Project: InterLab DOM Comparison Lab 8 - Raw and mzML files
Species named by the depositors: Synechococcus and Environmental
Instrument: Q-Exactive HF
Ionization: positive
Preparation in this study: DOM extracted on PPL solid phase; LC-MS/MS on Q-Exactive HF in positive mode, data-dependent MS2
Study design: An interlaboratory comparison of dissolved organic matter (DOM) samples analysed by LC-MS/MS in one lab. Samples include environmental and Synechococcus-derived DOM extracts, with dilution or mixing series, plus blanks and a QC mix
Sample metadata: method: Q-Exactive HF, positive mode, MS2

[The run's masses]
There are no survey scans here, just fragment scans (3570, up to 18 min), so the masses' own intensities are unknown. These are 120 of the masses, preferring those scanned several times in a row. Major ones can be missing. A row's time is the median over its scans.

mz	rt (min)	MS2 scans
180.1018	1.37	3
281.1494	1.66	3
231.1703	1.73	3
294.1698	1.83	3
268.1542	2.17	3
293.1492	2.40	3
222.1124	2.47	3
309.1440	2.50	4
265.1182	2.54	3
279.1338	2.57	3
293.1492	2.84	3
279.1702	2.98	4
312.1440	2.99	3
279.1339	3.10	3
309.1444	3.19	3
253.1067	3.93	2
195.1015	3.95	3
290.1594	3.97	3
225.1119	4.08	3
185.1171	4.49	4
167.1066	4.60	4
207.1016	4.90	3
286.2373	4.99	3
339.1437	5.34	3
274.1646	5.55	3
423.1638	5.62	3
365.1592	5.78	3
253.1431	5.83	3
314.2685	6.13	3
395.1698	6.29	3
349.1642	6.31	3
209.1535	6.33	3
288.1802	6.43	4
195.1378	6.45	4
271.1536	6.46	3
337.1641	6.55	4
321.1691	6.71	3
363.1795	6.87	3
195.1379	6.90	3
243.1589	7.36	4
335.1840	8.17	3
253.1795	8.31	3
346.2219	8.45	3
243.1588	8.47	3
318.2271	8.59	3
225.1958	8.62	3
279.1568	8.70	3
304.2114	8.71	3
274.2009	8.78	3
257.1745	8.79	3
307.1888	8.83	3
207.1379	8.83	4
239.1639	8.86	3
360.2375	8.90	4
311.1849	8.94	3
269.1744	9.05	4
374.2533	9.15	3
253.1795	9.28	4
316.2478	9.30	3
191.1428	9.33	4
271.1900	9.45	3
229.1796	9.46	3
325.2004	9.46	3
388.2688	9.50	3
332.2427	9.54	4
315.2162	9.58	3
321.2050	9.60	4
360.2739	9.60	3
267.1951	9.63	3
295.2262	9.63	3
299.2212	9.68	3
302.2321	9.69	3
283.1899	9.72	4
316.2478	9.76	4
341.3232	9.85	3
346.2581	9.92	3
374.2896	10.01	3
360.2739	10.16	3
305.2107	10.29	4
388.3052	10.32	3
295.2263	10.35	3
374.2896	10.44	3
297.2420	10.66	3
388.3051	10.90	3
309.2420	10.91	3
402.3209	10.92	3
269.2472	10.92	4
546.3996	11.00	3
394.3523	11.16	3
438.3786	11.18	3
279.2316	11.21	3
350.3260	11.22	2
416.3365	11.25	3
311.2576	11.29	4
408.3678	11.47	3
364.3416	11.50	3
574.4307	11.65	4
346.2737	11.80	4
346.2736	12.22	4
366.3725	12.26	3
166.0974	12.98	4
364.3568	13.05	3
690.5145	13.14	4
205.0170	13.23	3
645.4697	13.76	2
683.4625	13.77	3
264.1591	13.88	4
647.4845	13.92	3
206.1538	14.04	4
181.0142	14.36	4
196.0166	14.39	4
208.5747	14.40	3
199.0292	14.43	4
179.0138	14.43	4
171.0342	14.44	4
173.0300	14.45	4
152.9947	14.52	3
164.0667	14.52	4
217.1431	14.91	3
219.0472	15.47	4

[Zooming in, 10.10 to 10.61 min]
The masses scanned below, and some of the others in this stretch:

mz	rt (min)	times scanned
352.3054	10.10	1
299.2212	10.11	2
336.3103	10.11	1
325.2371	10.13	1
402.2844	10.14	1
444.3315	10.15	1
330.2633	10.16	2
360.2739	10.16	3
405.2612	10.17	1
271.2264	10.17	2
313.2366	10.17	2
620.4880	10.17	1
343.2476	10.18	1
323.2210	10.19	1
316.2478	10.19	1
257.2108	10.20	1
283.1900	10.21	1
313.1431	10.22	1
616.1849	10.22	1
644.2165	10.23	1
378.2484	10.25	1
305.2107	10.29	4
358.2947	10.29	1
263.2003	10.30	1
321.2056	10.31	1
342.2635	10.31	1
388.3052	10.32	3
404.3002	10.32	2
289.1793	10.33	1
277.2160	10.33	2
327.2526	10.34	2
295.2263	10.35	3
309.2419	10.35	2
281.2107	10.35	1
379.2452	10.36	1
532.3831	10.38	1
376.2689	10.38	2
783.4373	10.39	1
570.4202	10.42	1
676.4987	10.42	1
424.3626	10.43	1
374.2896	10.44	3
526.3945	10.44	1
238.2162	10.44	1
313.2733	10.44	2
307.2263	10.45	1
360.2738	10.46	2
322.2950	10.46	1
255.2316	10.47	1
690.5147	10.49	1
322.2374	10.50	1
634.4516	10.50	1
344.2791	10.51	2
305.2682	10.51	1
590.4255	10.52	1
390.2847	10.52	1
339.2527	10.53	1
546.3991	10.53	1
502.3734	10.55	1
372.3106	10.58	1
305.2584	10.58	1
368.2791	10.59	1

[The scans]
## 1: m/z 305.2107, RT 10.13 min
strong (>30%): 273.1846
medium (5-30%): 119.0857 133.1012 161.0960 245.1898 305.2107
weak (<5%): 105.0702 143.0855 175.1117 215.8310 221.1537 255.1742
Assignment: The ion is C19H29O3+. Confidence 1.00.
Fragment ions:
- m/z 119.0857 C9H11+
- m/z 133.1012 C10H13+
- m/z 161.0960 C11H13O+
- m/z 245.1898 C17H25O+
- m/z 255.1742 C18H23O+
- m/z 273.1846 C18H25O2+
- m/z 305.2107 C19H29O3+ (precursor)

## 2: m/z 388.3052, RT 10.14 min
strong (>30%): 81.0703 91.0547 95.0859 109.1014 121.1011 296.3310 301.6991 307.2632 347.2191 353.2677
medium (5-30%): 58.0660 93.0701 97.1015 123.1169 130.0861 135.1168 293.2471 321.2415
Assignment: Tentative composition C21H42NO5+. Confidence 0.79.
Fragment ions:
- m/z 81.0703 C6H9+
- m/z 91.0547 C7H7+
- m/z 93.0701 C7H9+
- m/z 95.0859 C7H11+
- m/z 97.1015 C7H13+
- m/z 109.1014 C8H13+
- m/z 121.1011 C9H13+
- m/z 123.1169 C9H15+
- m/z 135.1168 C10H15+
- m/z 293.2471 C19H33O2+
- m/z 307.2632 C20H35O2+

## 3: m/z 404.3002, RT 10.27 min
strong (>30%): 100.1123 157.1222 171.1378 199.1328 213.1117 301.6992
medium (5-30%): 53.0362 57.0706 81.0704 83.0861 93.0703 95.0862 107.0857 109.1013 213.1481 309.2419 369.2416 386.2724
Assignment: Tentative composition C21H42NO6+. Confidence 0.65.
Fragment ions:
- m/z 57.0706 C4H9+
- m/z 81.0704 C6H9+
- m/z 83.0861 C6H11+
- m/z 93.0703 C7H9+
- m/z 95.0862 C7H11+
- m/z 107.0857 C8H11+
- m/z 109.1013 C8H13+
- m/z 157.1222 C9H17O2+
- m/z 171.1378 C10H19O2+
- m/z 199.1328 C11H19O3+
- m/z 213.1117 C11H17O4+
- m/z 213.1481 C12H21O3+
- m/z 309.2419 C19H33O3+

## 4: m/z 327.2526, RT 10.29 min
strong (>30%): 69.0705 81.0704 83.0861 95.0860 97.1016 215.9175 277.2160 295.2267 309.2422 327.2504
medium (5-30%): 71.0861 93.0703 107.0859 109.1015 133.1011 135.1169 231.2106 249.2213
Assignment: Mass differences fit H2O to 309.2422, CH4O to 295.2267. Small ions: 135.1169 C10H15+, 109.1015 C8H13+, 107.0859 C8H11+, 97.1016 C7H13+, 95.0860 C7H11+, 93.0703 C7H9+, 83.0861 C6H11+, 81.0704 C6H9+.

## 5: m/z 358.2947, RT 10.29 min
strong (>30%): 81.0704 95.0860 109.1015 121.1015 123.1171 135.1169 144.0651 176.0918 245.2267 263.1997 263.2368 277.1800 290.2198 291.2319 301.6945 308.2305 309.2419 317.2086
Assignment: Tentative composition C20H40NO4+. Confidence 0.63.
Fragment ions:
- m/z 81.0704 C6H9+
- m/z 95.0860 C7H11+
- m/z 109.1015 C8H13+
- m/z 121.1015 C9H13+
- m/z 123.1171 C9H15+
- m/z 135.1169 C10H15+
- m/z 144.0651 C6H10NO3+
- m/z 176.0918 C7H14NO4+
- m/z 245.2267 C18H29+
- m/z 263.2368 C18H31O+
- m/z 291.2319 C19H31O2+
- m/z 309.2419 C19H33O3+

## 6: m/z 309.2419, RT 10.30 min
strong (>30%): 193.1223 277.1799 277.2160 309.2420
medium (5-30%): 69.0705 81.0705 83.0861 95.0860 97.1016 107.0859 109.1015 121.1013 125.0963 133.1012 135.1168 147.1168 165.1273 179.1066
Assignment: The ion is C19H33O3+. Confidence 1.00.
Fragment ions:
- m/z 69.0705 C5H9+
- m/z 81.0705 C6H9+
- m/z 83.0861 C6H11+
- m/z 95.0860 C7H11+
- m/z 97.1016 C7H13+
- m/z 107.0859 C8H11+
- m/z 109.1015 C8H13+
- m/z 121.1013 C9H13+
- m/z 125.0963 C8H13O+
- m/z 133.1012 C10H13+
- m/z 135.1168 C10H15+
- m/z 147.1168 C11H15+
- m/z 165.1273 C11H17O+
- m/z 179.1066 C11H15O2+
- m/z 193.1223 C12H17O2+
- m/z 277.2160 C18H29O2+
- m/z 309.2420 C19H33O3+ (precursor)

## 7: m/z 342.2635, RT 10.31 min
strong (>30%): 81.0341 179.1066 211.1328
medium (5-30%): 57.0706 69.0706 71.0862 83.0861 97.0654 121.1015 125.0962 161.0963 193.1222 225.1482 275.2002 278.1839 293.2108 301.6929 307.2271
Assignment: A weak lead: FA 18:3;O2 methyl ester, C19H32O4, [M+NH4]+. Confidence 0.67.
Fragment ions:
- m/z 57.0706 C4H9+
- m/z 69.0706 C5H9+
- m/z 71.0862 C5H11+
- m/z 81.0341 C5H5O+
- m/z 83.0861 C6H11+
- m/z 97.0654 C6H9O+
- m/z 121.1015 C9H13+
- m/z 125.0962 C8H13O+
- m/z 161.0963 C11H13O+
- m/z 179.1066 C11H15O2+
- m/z 211.1328 C12H19O3+
- m/z 225.1482 C13H21O3+
- m/z 275.2002 C18H27O2+
- m/z 293.2108 C18H29O3+
- m/z 307.2271 C19H31O3+

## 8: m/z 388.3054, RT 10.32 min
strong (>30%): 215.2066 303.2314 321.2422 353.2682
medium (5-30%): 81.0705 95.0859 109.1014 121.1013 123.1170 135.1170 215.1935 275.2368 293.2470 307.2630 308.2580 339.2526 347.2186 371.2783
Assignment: Likely formula C21H38O5 ([M+NH4]+, ion C21H42NO5+). Confidence 0.95.
Fragment ions:
- m/z 81.0705 C6H9+
- m/z 95.0859 C7H11+
- m/z 109.1014 C8H13+
- m/z 121.1013 C9H13+
- m/z 123.1170 C9H15+
- m/z 135.1170 C10H15+
- m/z 275.2368 C19H31O+
- m/z 293.2470 C19H33O2+
- m/z 303.2314 C20H31O2+
- m/z 307.2630 C20H35O2+
- m/z 308.2580 C19H34NO2+
- m/z 321.2422 C20H33O3+
- m/z 339.2526 C20H35O4+
- m/z 353.2682 C21H37O4+

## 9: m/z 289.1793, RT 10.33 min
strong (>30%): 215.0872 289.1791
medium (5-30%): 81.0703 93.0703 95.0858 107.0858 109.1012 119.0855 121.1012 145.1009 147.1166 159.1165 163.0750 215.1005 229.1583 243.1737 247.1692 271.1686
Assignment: The ion is C18H25O3+. Confidence 0.99.
Fragment ions:
- m/z 81.0703 C6H9+
- m/z 93.0703 C7H9+
- m/z 95.0858 C7H11+
- m/z 107.0858 C8H11+
- m/z 109.1012 C8H13+
- m/z 119.0855 C9H11+
- m/z 121.1012 C9H13+
- m/z 145.1009 C11H13+
- m/z 147.1166 C11H15+
- m/z 159.1165 C12H15+
- m/z 163.0750 C10H11O2+
- m/z 229.1583 C16H21O+
- m/z 243.1737 C17H23O+
- m/z 247.1692 C16H23O2+
- m/z 289.1791 C18H25O3+ (precursor)

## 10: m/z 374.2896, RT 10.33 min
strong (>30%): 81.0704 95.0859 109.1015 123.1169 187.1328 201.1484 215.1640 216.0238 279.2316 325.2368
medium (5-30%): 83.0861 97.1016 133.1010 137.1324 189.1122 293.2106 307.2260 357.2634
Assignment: Likely formula C20H36O5 ([M+NH4]+, ion C20H40NO5+). Confidence 0.97.
Fragment ions:
- m/z 81.0704 C6H9+
- m/z 83.0861 C6H11+
- m/z 95.0859 C7H11+
- m/z 97.1016 C7H13+
- m/z 109.1015 C8H13+
- m/z 123.1169 C9H15+
- m/z 133.1010 C10H13+
- m/z 137.1324 C10H17+
- m/z 187.1328 C10H19O3+
- m/z 189.1122 C9H17O4+
- m/z 201.1484 C11H21O3+
- m/z 215.1640 C12H23O3+
- m/z 279.2316 C18H31O2+
- m/z 293.2106 C18H29O3+
- m/z 325.2368 C19H33O4+
- m/z 357.2634 C20H37O5+

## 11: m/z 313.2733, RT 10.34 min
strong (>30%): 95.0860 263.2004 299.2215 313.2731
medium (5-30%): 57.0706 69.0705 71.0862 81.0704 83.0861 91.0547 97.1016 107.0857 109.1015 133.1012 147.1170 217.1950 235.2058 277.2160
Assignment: The ion is C19H37O3+. Confidence 0.96. Likely class: Glycerolipids. A better scan would help confirm this.
Fragment ions:
- m/z 57.0706 C4H9+
- m/z 69.0705 C5H9+
- m/z 71.0862 C5H11+
- m/z 81.0704 C6H9+
- m/z 83.0861 C6H11+
- m/z 91.0547 C7H7+
- m/z 95.0860 C7H11+
- m/z 97.1016 C7H13+
- m/z 107.0857 C8H11+
- m/z 109.1015 C8H13+
- m/z 133.1012 C10H13+
- m/z 147.1170 C11H15+
- m/z 217.1950 C16H25+
- m/z 235.2058 C16H27O+
- m/z 313.2731 C19H37O3+ (precursor)

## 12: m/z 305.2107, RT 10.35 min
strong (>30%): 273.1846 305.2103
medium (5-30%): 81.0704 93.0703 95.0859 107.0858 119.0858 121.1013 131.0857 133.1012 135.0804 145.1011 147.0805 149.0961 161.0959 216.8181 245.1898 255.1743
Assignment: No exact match. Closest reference: Butaprost, CCCC1(C(O)CC=CC2C(O)CC(=O)C2CCCCCCC(=O)OC)CCC1 ([M+H-2H2O]+ 373.2737), shifted by -68.0626 (-C5H8). Ion formula C19H29O3+. The scaffold is a hypothesis.
Fragment ions:
- m/z 81.0704 C6H9+
- m/z 93.0703 C7H9+
- m/z 95.0859 C7H11+
- m/z 107.0858 C8H11+
- m/z 119.0858 C9H11+
- m/z 121.1013 C9H13+
- m/z 131.0857 C10H11+
- m/z 133.1012 C10H13+
- m/z 145.1011 C11H13+
- m/z 161.0959 C11H13O+
- m/z 245.1898 C17H25O+
- m/z 255.1743 C18H23O+
- m/z 273.1846 C18H25O2+
- m/z 305.2103 C19H29O3+ (precursor)

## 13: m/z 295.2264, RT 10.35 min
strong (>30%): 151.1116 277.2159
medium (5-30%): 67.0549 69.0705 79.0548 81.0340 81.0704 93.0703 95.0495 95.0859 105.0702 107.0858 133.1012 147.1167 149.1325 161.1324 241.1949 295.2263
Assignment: The ion is C18H31O3+. Confidence 1.00.
Fragment ions:
- m/z 67.0549 C5H7+
- m/z 69.0705 C5H9+
- m/z 79.0548 C6H7+
- m/z 81.0340 C5H5O+
- m/z 81.0704 C6H9+
- m/z 93.0703 C7H9+
- m/z 95.0495 C6H7O+
- m/z 95.0859 C7H11+
- m/z 105.0702 C8H9+
- m/z 107.0858 C8H11+
- m/z 133.1012 C10H13+
- m/z 147.1167 C11H15+
- m/z 149.1325 C11H17+
- m/z 151.1116 C10H15O+
- m/z 161.1324 C12H17+
- m/z 241.1949 C18H25+
- m/z 277.2159 C18H29O2+
- m/z 295.2263 C18H31O3+ (precursor)

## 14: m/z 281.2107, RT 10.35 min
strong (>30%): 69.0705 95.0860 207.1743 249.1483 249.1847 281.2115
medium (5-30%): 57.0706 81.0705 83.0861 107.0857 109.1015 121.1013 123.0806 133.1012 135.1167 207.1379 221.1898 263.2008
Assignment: The ion is C17H29O3+. Confidence 1.00.
Fragment ions:
- m/z 57.0706 C4H9+
- m/z 69.0705 C5H9+
- m/z 81.0705 C6H9+
- m/z 83.0861 C6H11+
- m/z 95.0860 C7H11+
- m/z 107.0857 C8H11+
- m/z 109.1015 C8H13+
- m/z 121.1013 C9H13+
- m/z 123.0806 C8H11O+
- m/z 133.1012 C10H13+
- m/z 135.1167 C10H15+
- m/z 207.1379 C13H19O2+
- m/z 207.1743 C14H23O+
- m/z 221.1898 C15H25O+
- m/z 249.1847 C16H25O2+
- m/z 263.2008 C17H27O2+
- m/z 281.2115 C17H29O3+ (precursor)

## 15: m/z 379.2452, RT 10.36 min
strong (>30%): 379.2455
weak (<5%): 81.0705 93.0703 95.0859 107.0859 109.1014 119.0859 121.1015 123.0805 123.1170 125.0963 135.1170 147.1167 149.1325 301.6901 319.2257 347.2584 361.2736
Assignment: Comes out with scan 10, and the two masses fit one molecule, C20H36O5, as [M+NH4]+ there and [M+Na]+ here. So this ion is probably C20H36NaO5+.
Fragment ions:
- m/z 81.0705 C6H9+
- m/z 93.0703 C7H9+
- m/z 95.0859 C7H11+
- m/z 107.0859 C8H11+
- m/z 109.1014 C8H13+
- m/z 119.0859 C9H11+
- m/z 121.1015 C9H13+
- m/z 123.0805 C8H11O+
- m/z 123.1170 C9H15+
- m/z 125.0963 C8H13O+
- m/z 135.1170 C10H15+
- m/z 147.1167 C11H15+
- m/z 149.1325 C11H17+
- m/z 319.2257 C18H32NaO3+
- m/z 379.2455 C20H36NaO5+ (precursor)

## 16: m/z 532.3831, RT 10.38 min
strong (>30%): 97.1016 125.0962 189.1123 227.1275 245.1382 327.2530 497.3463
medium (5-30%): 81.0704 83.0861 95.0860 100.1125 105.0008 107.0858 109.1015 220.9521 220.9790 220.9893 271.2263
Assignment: Tentative composition C28H54NO8+.
Fragment ions:
- m/z 81.0704 C6H9+
- m/z 83.0861 C6H11+
- m/z 95.0860 C7H11+
- m/z 97.1016 C7H13+
- m/z 107.0858 C8H11+
- m/z 109.1015 C8H13+
- m/z 125.0962 C8H13O+
- m/z 189.1123 C9H17O4+
- m/z 227.1275 C12H19O4+
- m/z 245.1382 C12H21O5+
- m/z 271.2263 C16H31O3+
- m/z 327.2530 C19H35O4+

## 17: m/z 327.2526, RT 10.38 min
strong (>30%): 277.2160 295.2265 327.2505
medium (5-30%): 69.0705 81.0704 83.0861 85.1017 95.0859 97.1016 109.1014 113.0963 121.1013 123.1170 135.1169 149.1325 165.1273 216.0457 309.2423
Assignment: The ion is C19H35O4+. Confidence 1.00.
Fragment ions:
- m/z 69.0705 C5H9+
- m/z 81.0704 C6H9+
- m/z 83.0861 C6H11+
- m/z 85.1017 C6H13+
- m/z 95.0859 C7H11+
- m/z 97.1016 C7H13+
- m/z 109.1014 C8H13+
- m/z 113.0963 C7H13O+
- m/z 121.1013 C9H13+
- m/z 123.1170 C9H15+
- m/z 135.1169 C10H15+
- m/z 149.1325 C11H17+
- m/z 165.1273 C11H17O+
- m/z 277.2160 C18H29O2+
- m/z 295.2265 C18H31O3+
- m/z 309.2423 C19H33O3+
- m/z 327.2505 C19H35O4+ (precursor)

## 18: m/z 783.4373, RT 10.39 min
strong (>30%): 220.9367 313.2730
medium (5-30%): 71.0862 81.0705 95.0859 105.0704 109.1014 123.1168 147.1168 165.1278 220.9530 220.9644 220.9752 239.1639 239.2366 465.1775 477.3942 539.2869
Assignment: Small ions: 165.1278 C11H17O+, 147.1168 C11H15+, 123.1168 C9H15+, 109.1014 C8H13+, 105.0704 C8H9+, 95.0859 C7H11+.

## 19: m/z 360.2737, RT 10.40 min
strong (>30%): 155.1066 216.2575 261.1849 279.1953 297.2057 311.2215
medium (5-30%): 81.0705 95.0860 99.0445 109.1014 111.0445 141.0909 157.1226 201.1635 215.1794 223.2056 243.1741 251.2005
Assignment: Likely formula C19H34O5 ([M+NH4]+, ion C19H38NO5+). Confidence 0.96.
Fragment ions:
- m/z 81.0705 C6H9+
- m/z 95.0860 C7H11+
- m/z 99.0445 C5H7O2+
- m/z 109.1014 C8H13+
- m/z 111.0445 C6H7O2+
- m/z 141.0909 C8H13O2+
- m/z 155.1066 C9H15O2+
- m/z 157.1226 C9H17O2+
- m/z 215.1794 C16H23+
- m/z 223.2056 C15H27O+
- m/z 243.1741 C17H23O+
- m/z 251.2005 C16H27O2+
- m/z 261.1849 C17H25O2+
- m/z 279.1953 C17H27O3+
- m/z 297.2057 C17H29O4+
- m/z 311.2215 C18H31O4+

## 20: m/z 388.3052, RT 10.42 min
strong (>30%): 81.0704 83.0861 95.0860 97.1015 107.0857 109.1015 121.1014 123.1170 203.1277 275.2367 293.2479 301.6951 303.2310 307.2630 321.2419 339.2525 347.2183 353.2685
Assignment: Likely formula C21H38O5 ([M+NH4]+, ion C21H42NO5+). Confidence 0.85.
Fragment ions:
- m/z 81.0704 C6H9+
- m/z 83.0861 C6H11+
- m/z 95.0860 C7H11+
- m/z 97.1015 C7H13+
- m/z 107.0857 C8H11+
- m/z 109.1015 C8H13+
- m/z 121.1014 C9H13+
- m/z 123.1170 C9H15+
- m/z 203.1277 C10H19O4+
- m/z 275.2367 C19H31O+
- m/z 293.2479 C19H33O2+
- m/z 307.2630 C20H35O2+
- m/z 321.2419 C20H33O3+
- m/z 339.2525 C20H35O4+
- m/z 353.2685 C21H37O4+

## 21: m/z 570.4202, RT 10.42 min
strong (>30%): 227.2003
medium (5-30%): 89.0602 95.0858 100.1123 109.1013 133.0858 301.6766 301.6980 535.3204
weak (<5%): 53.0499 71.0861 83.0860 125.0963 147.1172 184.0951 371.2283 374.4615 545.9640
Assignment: Likely formula C28H56O10 ([M+NH4]+, ion C28H60NO10+). Confidence 0.75.
Ranked candidates for C28H56O10 [M+NH4]+:
- CCCCCCCCCCCC(=O)OCCOCCOCCOCCOCCOCCOCCOCCO: 38%
- none of these: 62%
Fragment ions:
- m/z 71.0861 C5H11+
- m/z 83.0860 C6H11+
- m/z 89.0602 C4H9O2+
- m/z 95.0858 C7H11+
- m/z 109.1013 C8H13+
- m/z 125.0963 C8H13O+
- m/z 133.0858 C6H13O3+
- m/z 227.2003 C14H27O2+
- m/z 371.2283 C16H35O9+

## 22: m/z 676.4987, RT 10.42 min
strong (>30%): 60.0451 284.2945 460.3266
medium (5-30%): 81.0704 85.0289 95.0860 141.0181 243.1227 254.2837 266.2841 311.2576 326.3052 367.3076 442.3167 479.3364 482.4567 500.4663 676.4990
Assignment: Likely formula C36H69NO10 ([M+H]+, ion C36H70NO10+). Confidence 0.75.
Fragment ions:
- m/z 60.0451 C2H6NO+
- m/z 81.0704 C6H9+
- m/z 85.0289 C4H5O2+
- m/z 95.0860 C7H11+
- m/z 141.0181 C6H5O4+
- m/z 243.1227 C12H19O5+
- m/z 254.2837 C17H36N+
- m/z 266.2841 C18H36N+
- m/z 284.2945 C18H38NO+
- m/z 311.2576 C19H35O3+
- m/z 326.3052 C20H40NO2+
- m/z 442.3167 C24H44NO6+
- m/z 460.3266 C24H46NO7+
- m/z 482.4567 C30H60NO3+
- m/z 676.4990 C36H70NO10+ (precursor)

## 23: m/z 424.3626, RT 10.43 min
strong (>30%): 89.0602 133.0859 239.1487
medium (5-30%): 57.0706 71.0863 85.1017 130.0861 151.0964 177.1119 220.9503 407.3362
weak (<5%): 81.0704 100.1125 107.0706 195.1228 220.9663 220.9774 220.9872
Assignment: Likely Laureth-5, CCCCCCCCCCCCOCCOCCOCCOCCOCCO or a close isomer (C22H46O6, [M+NH4]+). Confidence 0.78.
Fragment ions:
- m/z 57.0706 C4H9+
- m/z 71.0863 C5H11+
- m/z 85.1017 C6H13+
- m/z 151.0964 C6H15O4+
- m/z 195.1228 C8H19O5+
- m/z 239.1487 C10H23O6+
- m/z 407.3362 C22H47O6+

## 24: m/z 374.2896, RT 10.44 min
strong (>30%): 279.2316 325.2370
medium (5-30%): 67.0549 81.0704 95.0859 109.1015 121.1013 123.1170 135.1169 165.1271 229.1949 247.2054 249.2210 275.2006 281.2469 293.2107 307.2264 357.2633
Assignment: The ion is C20H40NO5+. Confidence 1.00.
Fragment ions:
- m/z 67.0549 C5H7+
- m/z 81.0704 C6H9+
- m/z 95.0859 C7H11+
- m/z 109.1015 C8H13+
- m/z 121.1013 C9H13+
- m/z 123.1170 C9H15+
- m/z 135.1169 C10H15+
- m/z 165.1271 C11H17O+
- m/z 229.1949 C17H25+
- m/z 247.2054 C17H27O+
- m/z 249.2210 C17H29O+
- m/z 275.2006 C18H27O2+
- m/z 279.2316 C18H31O2+
- m/z 293.2107 C18H29O3+
- m/z 307.2264 C19H31O3+
- m/z 325.2370 C19H33O4+
- m/z 357.2633 C20H37O5+

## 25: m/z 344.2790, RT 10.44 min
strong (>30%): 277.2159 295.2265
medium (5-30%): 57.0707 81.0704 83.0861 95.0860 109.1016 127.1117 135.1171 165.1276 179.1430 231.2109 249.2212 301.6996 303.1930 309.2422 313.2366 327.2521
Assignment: The ion is C19H38NO4+. Confidence 1.00.
Fragment ions:
- m/z 57.0707 C4H9+
- m/z 81.0704 C6H9+
- m/z 83.0861 C6H11+
- m/z 95.0860 C7H11+
- m/z 109.1016 C8H13+
- m/z 127.1117 C8H15O+
- m/z 135.1171 C10H15+
- m/z 165.1276 C11H17O+
- m/z 179.1430 C12H19O+
- m/z 231.2109 C17H27+
- m/z 249.2212 C17H29O+
- m/z 277.2159 C18H29O2+
- m/z 295.2265 C18H31O3+
- m/z 309.2422 C19H33O3+

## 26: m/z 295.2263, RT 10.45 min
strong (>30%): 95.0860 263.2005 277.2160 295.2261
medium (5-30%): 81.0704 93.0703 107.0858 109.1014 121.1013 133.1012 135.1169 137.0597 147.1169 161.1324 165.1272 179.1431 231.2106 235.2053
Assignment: The ion is C18H31O3+. Confidence 1.00.
Fragment ions:
- m/z 81.0704 C6H9+
- m/z 93.0703 C7H9+
- m/z 95.0860 C7H11+
- m/z 107.0858 C8H11+
- m/z 109.1014 C8H13+
- m/z 121.1013 C9H13+
- m/z 133.1012 C10H13+
- m/z 135.1169 C10H15+
- m/z 137.0597 C8H9O2+
- m/z 147.1169 C11H15+
- m/z 161.1324 C12H17+
- m/z 165.1272 C11H17O+
- m/z 179.1431 C12H19O+
- m/z 231.2106 C17H27+
- m/z 235.2053 C16H27O+
- m/z 263.2005 C17H27O2+
- m/z 277.2160 C18H29O2+
- m/z 295.2261 C18H31O3+ (precursor)

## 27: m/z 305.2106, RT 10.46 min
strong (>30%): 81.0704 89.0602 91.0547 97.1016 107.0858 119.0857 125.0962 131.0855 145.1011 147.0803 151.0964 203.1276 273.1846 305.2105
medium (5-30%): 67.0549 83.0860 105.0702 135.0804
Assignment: The ion is C19H29O3+. Confidence 1.00.
Fragment ions:
- m/z 67.0549 C5H7+
- m/z 81.0704 C6H9+
- m/z 83.0860 C6H11+
- m/z 91.0547 C7H7+
- m/z 97.1016 C7H13+
- m/z 105.0702 C8H9+
- m/z 107.0858 C8H11+
- m/z 119.0857 C9H11+
- m/z 125.0962 C8H13O+
- m/z 131.0855 C10H11+
- m/z 135.0804 C9H11O+
- m/z 145.1011 C11H13+
- m/z 147.0803 C10H11O+
- m/z 273.1846 C18H25O2+
- m/z 305.2105 C19H29O3+ (precursor)

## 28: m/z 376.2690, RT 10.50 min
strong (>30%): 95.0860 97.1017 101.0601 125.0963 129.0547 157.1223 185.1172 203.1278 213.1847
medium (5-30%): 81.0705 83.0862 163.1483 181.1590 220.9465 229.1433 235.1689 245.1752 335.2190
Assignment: Likely formula C19H34O6 ([M+NH4]+, ion C19H38NO6+). Confidence 0.88. Likely class: Fatty Acyls.
Fragment ions:
- m/z 81.0705 C6H9+
- m/z 83.0862 C6H11+
- m/z 95.0860 C7H11+
- m/z 97.1017 C7H13+
- m/z 101.0601 C5H9O2+
- m/z 125.0963 C8H13O+
- m/z 129.0547 C6H9O3+
- m/z 157.1223 C9H17O2+
- m/z 163.1483 C12H19+
- m/z 181.1590 C12H21O+
- m/z 185.1172 C10H17O3+
- m/z 203.1278 C10H19O4+
- m/z 213.1847 C13H25O2+
- m/z 229.1433 C12H21O4+
- m/z 245.1752 C13H25O4+

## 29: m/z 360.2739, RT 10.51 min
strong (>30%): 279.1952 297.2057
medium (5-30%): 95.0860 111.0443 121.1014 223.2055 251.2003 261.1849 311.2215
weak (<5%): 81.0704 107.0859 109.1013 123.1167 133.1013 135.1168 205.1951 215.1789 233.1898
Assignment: Likely formula C19H34O5 ([M+NH4]+, ion C19H38NO5+). Confidence 0.95.
Fragment ions:
- m/z 81.0704 C6H9+
- m/z 95.0860 C7H11+
- m/z 111.0443 C6H7O2+
- m/z 121.1014 C9H13+
- m/z 223.2055 C15H27O+
- m/z 233.1898 C16H25O+
- m/z 251.2003 C16H27O2+
- m/z 261.1849 C17H25O2+
- m/z 279.1952 C17H27O3+
- m/z 297.2057 C17H29O4+
- m/z 311.2215 C18H31O4+

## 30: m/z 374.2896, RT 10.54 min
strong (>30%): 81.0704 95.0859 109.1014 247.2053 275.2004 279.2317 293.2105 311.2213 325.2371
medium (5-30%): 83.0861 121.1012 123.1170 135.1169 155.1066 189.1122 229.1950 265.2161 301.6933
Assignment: Likely formula C20H36O5 ([M+NH4]+, ion C20H40NO5+). Confidence 0.99.
Fragment ions:
- m/z 81.0704 C6H9+
- m/z 83.0861 C6H11+
- m/z 95.0859 C7H11+
- m/z 109.1014 C8H13+
- m/z 121.1012 C9H13+
- m/z 123.1170 C9H15+
- m/z 135.1169 C10H15+
- m/z 155.1066 C9H15O2+
- m/z 189.1122 C9H17O4+
- m/z 229.1950 C17H25+
- m/z 247.2053 C17H27O+
- m/z 265.2161 C17H29O2+
- m/z 275.2004 C18H27O2+
- m/z 279.2317 C18H31O2+
- m/z 293.2105 C18H29O3+
- m/z 311.2213 C18H31O4+
- m/z 325.2371 C19H33O4+

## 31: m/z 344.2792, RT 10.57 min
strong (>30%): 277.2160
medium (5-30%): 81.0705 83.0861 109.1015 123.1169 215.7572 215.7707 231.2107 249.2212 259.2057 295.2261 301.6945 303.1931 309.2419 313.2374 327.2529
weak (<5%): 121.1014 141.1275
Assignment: Likely formula C19H34O4 ([M+NH4]+, ion C19H38NO4+). Confidence 0.94.
Fragment ions:
- m/z 81.0705 C6H9+
- m/z 83.0861 C6H11+
- m/z 109.1015 C8H13+
- m/z 121.1014 C9H13+
- m/z 123.1169 C9H15+
- m/z 141.1275 C9H17O+
- m/z 231.2107 C17H27+
- m/z 249.2212 C17H29O+
- m/z 259.2057 C18H27O+
- m/z 277.2160 C18H29O2+
- m/z 309.2419 C19H33O3+
- m/z 313.2374 C18H33O4+
- m/z 327.2529 C19H35O4+

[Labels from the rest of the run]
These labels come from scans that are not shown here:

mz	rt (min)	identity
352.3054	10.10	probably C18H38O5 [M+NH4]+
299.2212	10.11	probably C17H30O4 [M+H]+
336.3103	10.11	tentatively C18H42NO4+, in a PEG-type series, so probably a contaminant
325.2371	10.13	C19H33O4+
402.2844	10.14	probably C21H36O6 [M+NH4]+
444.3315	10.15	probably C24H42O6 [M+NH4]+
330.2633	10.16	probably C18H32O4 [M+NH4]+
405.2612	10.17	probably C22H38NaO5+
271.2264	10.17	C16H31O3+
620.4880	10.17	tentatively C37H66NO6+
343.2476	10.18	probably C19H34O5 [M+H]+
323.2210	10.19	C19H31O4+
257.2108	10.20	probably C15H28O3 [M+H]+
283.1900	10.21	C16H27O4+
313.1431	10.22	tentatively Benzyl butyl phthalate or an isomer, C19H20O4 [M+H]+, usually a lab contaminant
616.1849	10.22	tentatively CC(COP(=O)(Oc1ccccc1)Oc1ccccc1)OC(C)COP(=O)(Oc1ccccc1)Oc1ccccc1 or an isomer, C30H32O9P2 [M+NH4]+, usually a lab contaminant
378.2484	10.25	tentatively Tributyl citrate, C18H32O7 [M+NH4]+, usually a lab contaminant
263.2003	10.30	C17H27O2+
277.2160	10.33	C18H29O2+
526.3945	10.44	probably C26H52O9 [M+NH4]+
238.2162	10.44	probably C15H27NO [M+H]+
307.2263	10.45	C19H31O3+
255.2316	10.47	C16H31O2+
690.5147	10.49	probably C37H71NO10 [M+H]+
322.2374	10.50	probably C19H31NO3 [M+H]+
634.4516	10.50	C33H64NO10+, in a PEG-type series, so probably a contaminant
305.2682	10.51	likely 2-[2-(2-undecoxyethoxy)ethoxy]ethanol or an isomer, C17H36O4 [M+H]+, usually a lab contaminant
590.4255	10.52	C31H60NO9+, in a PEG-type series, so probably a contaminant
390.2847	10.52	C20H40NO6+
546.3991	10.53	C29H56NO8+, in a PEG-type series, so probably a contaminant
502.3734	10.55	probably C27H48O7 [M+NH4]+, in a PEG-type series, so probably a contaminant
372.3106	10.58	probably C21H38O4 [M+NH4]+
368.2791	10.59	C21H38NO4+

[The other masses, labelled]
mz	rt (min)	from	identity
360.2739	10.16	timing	probably [M+NH4]+ of the molecule that gives 343.2476 (C19H34O5)
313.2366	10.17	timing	probably [M+H]+ of the molecule that gives 330.2633 (C18H32O4)
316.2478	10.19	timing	probably [M+NH4]+ of the molecule that gives 299.2212 (C17H30O4)
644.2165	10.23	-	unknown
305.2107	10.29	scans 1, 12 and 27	C19H29O3+
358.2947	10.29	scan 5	tentatively C20H40NO4+
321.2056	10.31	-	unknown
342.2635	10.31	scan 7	tentatively FA 18:3;O2 methyl ester, C19H32O4 [M+NH4]+
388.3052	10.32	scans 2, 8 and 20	probably C21H38O5 [M+NH4]+
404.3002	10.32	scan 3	tentatively C21H42NO6+
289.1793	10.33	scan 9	C18H25O3+
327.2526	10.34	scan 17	C19H35O4+
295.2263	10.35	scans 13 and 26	C18H31O3+
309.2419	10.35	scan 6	C19H33O3+
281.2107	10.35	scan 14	C17H29O3+
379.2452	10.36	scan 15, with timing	probably [M+Na]+ of the molecule that gives 374.2896 (C20H36O5)
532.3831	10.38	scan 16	tentatively C28H54NO8+
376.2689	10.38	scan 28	probably C19H34O6 [M+NH4]+
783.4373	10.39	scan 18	unknown
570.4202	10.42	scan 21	probably C28H56O10 [M+NH4]+
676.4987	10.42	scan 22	probably C36H69NO10 [M+H]+
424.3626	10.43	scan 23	likely Laureth-5 or an isomer, C22H46O6 [M+NH4]+, usually a lab contaminant
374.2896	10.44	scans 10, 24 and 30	probably C20H36O5 [M+NH4]+
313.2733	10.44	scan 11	probably C19H37O3+
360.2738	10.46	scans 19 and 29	probably C19H34O5 [M+NH4]+
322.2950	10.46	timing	probably [M+NH4]+ of the molecule that gives 305.2682 (likely 2-[2-(2-undecoxyethoxy)ethoxy]ethanol or an isomer), usually a lab contaminant
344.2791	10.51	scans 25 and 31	probably C19H34O4 [M+NH4]+
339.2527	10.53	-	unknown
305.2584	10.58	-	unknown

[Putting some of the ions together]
- At 10.11 min, 2 masses probably come from one molecule, C17H30O4: 299.2212 [M+H]+ and 316.2478 [M+NH4]+.
- At 10.16 min, 2 masses probably come from one molecule, C18H32O4: 330.2633 [M+NH4]+ and 313.2366 [M+H]+.
- At 10.18 min, 2 masses probably come from one molecule, C19H34O5: 343.2476 [M+H]+ and 360.2739 [M+NH4]+.
- At 10.44 min, 2 masses probably come from one molecule, C20H36O5: 374.2896 [M+NH4]+ and 379.2452 [M+Na]+.
- At 10.51 min, 2 masses probably come from one molecule, likely 2-[2-(2-undecoxyethoxy)ethoxy]ethanol or an isomer (C17H36O4), usually a lab contaminant: 305.2682 [M+H]+ and 322.2950 [M+NH4]+.